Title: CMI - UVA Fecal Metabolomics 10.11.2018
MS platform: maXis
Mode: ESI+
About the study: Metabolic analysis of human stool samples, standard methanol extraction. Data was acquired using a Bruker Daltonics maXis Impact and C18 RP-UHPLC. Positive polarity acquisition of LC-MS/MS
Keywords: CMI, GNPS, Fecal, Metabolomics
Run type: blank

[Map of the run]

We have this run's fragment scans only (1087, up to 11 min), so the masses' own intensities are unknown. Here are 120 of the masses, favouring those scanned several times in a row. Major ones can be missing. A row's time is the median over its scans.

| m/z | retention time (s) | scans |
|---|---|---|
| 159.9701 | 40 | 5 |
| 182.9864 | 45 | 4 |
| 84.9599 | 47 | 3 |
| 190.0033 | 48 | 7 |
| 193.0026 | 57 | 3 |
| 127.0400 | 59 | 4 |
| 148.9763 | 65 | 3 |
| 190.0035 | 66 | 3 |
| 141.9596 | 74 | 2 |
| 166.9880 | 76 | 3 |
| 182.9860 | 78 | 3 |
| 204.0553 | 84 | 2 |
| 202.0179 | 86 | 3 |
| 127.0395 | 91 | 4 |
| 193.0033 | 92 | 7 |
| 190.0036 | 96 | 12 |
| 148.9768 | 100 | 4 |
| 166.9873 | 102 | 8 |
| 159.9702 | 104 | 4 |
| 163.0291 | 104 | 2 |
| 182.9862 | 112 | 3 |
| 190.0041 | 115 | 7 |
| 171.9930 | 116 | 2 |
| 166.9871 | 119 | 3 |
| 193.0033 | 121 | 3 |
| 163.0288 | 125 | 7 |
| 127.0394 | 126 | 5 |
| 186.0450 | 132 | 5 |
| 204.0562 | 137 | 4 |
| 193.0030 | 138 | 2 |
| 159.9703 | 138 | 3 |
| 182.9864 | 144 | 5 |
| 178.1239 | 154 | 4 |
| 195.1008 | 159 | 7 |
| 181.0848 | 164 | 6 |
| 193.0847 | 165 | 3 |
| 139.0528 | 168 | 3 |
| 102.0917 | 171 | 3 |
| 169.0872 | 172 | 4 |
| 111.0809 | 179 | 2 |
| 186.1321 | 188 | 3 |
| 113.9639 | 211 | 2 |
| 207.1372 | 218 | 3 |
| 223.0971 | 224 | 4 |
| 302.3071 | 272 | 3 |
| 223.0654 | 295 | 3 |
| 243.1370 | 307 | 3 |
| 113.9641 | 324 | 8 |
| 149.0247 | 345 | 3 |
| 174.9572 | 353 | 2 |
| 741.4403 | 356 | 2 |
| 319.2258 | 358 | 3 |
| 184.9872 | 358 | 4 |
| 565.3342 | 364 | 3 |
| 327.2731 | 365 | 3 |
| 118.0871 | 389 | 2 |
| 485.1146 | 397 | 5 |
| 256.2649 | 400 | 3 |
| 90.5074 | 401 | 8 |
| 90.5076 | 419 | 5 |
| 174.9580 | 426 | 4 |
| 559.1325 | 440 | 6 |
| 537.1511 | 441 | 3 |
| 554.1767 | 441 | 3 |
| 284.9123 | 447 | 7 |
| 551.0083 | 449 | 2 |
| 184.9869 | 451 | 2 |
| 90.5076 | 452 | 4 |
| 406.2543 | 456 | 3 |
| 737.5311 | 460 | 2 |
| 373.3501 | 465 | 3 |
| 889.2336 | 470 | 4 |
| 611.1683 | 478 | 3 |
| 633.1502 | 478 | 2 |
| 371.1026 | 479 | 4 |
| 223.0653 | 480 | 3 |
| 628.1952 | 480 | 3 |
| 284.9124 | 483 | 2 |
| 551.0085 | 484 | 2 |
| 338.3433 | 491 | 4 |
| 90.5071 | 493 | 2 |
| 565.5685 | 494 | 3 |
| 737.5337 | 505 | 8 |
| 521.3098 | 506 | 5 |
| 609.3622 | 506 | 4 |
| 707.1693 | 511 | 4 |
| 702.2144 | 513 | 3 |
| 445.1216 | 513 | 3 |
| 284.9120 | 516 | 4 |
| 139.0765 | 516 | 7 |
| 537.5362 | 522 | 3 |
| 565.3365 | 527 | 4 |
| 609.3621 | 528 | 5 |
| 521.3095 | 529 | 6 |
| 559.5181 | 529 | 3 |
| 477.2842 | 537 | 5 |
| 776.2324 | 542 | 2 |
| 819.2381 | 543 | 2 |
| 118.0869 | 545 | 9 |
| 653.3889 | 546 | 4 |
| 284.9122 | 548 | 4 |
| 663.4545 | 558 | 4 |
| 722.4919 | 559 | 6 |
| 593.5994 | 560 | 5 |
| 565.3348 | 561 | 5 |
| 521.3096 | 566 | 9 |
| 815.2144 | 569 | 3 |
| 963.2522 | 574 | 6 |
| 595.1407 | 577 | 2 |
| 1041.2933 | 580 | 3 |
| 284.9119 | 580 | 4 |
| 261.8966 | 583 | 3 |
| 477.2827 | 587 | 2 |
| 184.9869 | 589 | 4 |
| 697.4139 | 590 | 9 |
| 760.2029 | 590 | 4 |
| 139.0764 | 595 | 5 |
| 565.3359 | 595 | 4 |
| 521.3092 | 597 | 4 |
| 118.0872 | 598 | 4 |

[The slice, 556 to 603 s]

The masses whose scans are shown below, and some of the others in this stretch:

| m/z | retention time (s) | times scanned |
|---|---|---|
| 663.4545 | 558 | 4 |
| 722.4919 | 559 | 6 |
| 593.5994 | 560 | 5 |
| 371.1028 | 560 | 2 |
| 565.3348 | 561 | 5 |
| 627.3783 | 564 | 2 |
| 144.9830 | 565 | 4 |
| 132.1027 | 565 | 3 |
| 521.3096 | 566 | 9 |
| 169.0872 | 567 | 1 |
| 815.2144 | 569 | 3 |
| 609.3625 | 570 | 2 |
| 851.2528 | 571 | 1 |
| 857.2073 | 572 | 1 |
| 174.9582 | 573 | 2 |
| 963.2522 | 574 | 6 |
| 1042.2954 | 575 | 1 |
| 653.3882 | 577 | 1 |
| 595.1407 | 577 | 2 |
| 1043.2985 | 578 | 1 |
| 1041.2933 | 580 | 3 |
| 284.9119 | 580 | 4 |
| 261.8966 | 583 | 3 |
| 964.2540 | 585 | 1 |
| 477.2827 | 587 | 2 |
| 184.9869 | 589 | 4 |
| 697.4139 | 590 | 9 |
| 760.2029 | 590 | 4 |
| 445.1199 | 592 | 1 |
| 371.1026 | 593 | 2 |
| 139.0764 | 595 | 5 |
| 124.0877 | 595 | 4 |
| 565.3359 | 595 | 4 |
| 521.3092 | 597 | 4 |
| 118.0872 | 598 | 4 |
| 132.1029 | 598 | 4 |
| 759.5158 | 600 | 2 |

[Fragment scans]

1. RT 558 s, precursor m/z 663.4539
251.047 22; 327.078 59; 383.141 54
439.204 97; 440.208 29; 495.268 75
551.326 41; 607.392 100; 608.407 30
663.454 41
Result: Tentatively Tris(2,4-di-tert-butylphenyl)phosphate, CC(C)(C)c1ccc(OP(=O)(Oc2ccc(C(C)(C)C)cc2C(C)(C)C)Oc2ccc(C(C)(C)C)cc2C(C)(C)C)c(C(C)(C)C)c1 (C42H63O4P, [M+H]+). Likely class: Organic phosphoric acids and derivatives.
Ranked candidates for C42H63O4P [M+H]+: Tris(2,4-di-tert-butylphenyl)phosphate, CC(C)(C)c1ccc(OP(=O)(Oc2ccc(C(C)(C)C)cc2C(C)(C)C)Oc2ccc(C(C)(C)C)cc2C(C)(C)C)c(C(C)(C)C)c1, p=0.70; not listed, p=0.30
Peak assignments: 663.454 C42H64O4P+ precursor; 607.392 C38H56O4P+ (loss of C4H8); 551.326 C34H48O4P+; 495.268 C30H40O4P+; 439.204 C26H32O4P+; 383.141 C22H24O4P+; 327.078 C18H16O4P+; 251.047 C12H12O4P+

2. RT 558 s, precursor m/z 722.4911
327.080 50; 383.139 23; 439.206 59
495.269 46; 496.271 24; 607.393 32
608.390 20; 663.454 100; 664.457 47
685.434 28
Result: Tentative composition C44H69NO5P+.
Peak assignments: 663.454 C42H64O4P+ (loss of C2H5NO); 608.390 C37H55NO4P+; 607.393 C38H56O4P+; 496.271 C30H41O4P+•; 495.269 C30H40O4P+; 439.206 C26H32O4P+; 383.139 C22H24O4P+

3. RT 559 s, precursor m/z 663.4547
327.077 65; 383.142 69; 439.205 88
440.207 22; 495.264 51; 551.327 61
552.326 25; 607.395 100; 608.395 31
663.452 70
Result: [M+H]+ of C42H63O4P. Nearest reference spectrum Tris(2,4-di-tert-butylphenyl)phosphate, c1(C(C)(C)C)ccc(OP(=O)(Oc2ccc(C(C)(C)C)cc2C(C)(C)C)Oc2ccc(C(C)(C)C)cc2C(C)(C)C)c(C(C)(C)C)c1; the fit is partial, so an isomer is as likely.
Peak assignments: 663.452 C42H64O4P+ precursor; 608.395 C38H57O4P+•; 607.395 C38H56O4P+ (loss of C4H8); 551.327 C34H48O4P+; 495.264 C30H40O4P+; 439.205 C26H32O4P+; 383.142 C22H24O4P+; 327.077 C18H16O4P+

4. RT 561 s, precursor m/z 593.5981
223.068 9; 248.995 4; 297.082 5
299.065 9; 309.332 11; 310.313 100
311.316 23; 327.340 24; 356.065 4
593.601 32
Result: Likely formula C38H76N2O2 ([M+H]+, ion C38H77N2O2+). A better scan would help confirm this.
Ranked candidates for C38H76N2O2 [M+H]+: CCCCCCCCCCCCCCCCCC(=O)NCCNC(=O)CCCCCCCCCCCCCCCCC, p=0.35; CC(C)CCCCCCCCCCCCCCC(=O)NCCNC(=O)CCCCCCCCCCCCCCC(C)C, p=0.04; not listed, p=0.61
Peak assignments: 593.601 C38H77N2O2+ precursor; 327.340 C20H43N2O+; 310.313 C20H40NO+

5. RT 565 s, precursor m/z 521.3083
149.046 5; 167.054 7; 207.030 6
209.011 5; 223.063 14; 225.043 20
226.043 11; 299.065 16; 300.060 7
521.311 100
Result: Likely siloxane background ion. A better scan would help confirm this.

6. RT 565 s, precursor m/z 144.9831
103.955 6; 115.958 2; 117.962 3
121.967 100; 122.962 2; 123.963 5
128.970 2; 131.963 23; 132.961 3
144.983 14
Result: Likely inorganic or metal-containing ion.

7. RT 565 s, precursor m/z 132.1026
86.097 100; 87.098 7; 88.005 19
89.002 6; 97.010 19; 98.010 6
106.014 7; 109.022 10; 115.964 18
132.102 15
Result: Likely formula C6H13NO2 ([M+H]+, ion C6H14NO2+). Likely class: Carboxylic acids and derivatives.
Ranked candidates for C6H13NO2 [M+H]+: Leucine, CC(C)CC(N)C(=O)O, p=0.13; Isoleucine, CCC(C)C(N)C(=O)O, p=0.06; Norleucine, CCCCC(N)C(=O)O, p=0.04; not listed, p=0.77
Peak assignments: 132.102 C6H14NO2+ precursor; 86.097 C5H12N+ (loss of CH2O2)

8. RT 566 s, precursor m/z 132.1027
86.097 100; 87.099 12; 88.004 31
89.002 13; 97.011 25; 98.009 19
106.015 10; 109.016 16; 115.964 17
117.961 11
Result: Tentatively Leucine, CC(C)CC(N)C(=O)O or a related isomer (C6H13NO2, [M+H]+). Much of the strong signal is not assigned to this ion.

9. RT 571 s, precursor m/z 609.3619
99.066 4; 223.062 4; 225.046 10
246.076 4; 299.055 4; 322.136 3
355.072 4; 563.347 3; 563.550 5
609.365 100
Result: No confident match or formula.

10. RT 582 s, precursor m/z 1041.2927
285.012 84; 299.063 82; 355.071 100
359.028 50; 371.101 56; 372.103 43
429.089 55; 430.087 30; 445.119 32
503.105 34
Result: Likely siloxane background ion.

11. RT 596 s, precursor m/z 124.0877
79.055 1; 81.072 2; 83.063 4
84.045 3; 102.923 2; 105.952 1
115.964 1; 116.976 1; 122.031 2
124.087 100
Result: Tentative composition C6H10N3+.

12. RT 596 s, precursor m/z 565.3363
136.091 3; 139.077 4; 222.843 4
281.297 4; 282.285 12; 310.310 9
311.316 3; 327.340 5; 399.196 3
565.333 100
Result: No annotation.

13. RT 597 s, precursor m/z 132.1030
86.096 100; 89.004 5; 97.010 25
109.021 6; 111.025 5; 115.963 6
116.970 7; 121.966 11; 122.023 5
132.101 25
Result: Tentatively Leucine, CC(C)CC(N)C(=O)O or a related isomer (C6H13NO2, [M+H]+). Likely class: Carboxylic acids and derivatives. A better scan would help confirm this.
Peak assignments: 132.101 C6H14NO2+ precursor; 86.096 C5H12N+ (loss of CH2O2)

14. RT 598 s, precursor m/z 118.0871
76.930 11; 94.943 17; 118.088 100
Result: Tentative composition C5H12NO2+.

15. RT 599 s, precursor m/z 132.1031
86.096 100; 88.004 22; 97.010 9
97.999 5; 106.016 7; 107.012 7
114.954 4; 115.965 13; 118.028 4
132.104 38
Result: Tentatively Leucine, CC(C)CC(N)C(=O)O or a related isomer (C6H13NO2, [M+H]+). Likely class: Carboxylic acids and derivatives.
Peak assignments: 86.096 C5H12N+ (loss of CH2O2)

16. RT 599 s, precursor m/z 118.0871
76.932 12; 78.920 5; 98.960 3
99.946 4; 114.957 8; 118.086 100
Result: Tentative composition C5H12NO2+.

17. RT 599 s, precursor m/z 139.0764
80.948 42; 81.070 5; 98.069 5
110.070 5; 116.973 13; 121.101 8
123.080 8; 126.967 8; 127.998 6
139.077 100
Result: Tentative composition C8H11O2+. A better scan would help confirm this.

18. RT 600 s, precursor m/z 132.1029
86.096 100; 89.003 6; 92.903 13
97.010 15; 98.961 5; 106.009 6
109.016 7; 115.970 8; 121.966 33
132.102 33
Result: Likely formula C6H13NO2 ([M+H]+, ion C6H14NO2+).
Ranked candidates for C6H13NO2 [M+H]+: Leucine, CC(C)CC(N)C(=O)O, p=0.33; not listed, p=0.67
Peak assignments: 132.102 C6H14NO2+ precursor; 86.096 C5H12N+ (loss of CH2O2)

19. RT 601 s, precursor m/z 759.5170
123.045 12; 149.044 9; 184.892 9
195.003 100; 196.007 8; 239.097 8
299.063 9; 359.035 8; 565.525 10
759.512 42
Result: Tentative composition C39H77NaO10P+.
Peak assignments: 759.512 C39H77NaO10P+ precursor; 195.003 C3H9NaO6P+; 149.044 C5H9O5+; 123.045 C7H7O2+

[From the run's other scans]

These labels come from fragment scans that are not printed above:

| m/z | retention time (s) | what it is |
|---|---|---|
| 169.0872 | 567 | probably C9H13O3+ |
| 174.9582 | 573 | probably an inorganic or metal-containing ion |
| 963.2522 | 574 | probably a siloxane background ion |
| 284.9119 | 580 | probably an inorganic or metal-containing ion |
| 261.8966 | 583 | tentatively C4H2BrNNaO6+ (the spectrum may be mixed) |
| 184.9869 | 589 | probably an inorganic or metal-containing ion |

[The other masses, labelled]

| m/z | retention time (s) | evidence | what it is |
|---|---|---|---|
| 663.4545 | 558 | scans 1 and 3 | tentatively Tris(2,4-di-tert-butylphenyl)phosphate, C42H63O4P [M+H]+, usually a lab contaminant |
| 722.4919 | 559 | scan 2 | tentatively C44H69NO5P+ |
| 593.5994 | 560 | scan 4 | probably C38H76N2O2 [M+H]+ |
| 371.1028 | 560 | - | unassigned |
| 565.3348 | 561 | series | probably a PEG-type polymer or detergent, one of a series 44.026 Da apart in neutral mass |
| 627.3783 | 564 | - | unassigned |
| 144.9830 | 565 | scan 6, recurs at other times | probably an inorganic or metal-containing ion (perhaps background, or a peak's tail) |
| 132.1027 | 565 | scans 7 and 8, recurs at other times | tentatively Leucine or an isomer, C6H13NO2 [M+H]+ (the spectrum may be mixed) (perhaps background, or a peak's tail) |
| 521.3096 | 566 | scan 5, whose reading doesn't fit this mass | probably a PEG-type polymer or detergent, one of a series 44.026 Da apart in neutral mass |
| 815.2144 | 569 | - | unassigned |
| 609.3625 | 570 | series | probably a PEG-type polymer or detergent, one of a series 44.026 Da apart in neutral mass |
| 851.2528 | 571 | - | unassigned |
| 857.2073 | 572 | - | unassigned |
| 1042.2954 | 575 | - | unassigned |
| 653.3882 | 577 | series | probably a PEG-type polymer or detergent, one of a series 44.026 Da apart in neutral mass |
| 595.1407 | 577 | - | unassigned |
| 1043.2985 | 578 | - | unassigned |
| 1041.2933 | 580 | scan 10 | probably a siloxane background ion |
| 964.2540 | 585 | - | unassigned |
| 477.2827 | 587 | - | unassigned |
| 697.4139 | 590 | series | probably a PEG-type polymer or detergent, one of a series 44.026 Da apart in neutral mass |
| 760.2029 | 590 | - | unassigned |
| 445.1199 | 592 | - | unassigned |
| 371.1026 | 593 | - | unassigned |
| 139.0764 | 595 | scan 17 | tentatively C8H11O2+ |
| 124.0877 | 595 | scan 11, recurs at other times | tentatively C6H10N3+ (perhaps background, or a peak's tail) |
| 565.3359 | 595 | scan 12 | unassigned |
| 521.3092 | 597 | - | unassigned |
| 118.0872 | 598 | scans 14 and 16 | tentatively C5H12NO2+ |
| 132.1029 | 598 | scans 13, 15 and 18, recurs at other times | tentatively Leucine or an isomer, C6H13NO2 [M+H]+ (perhaps background, or a peak's tail) |
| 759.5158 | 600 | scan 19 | tentatively C39H77NaO10P+ |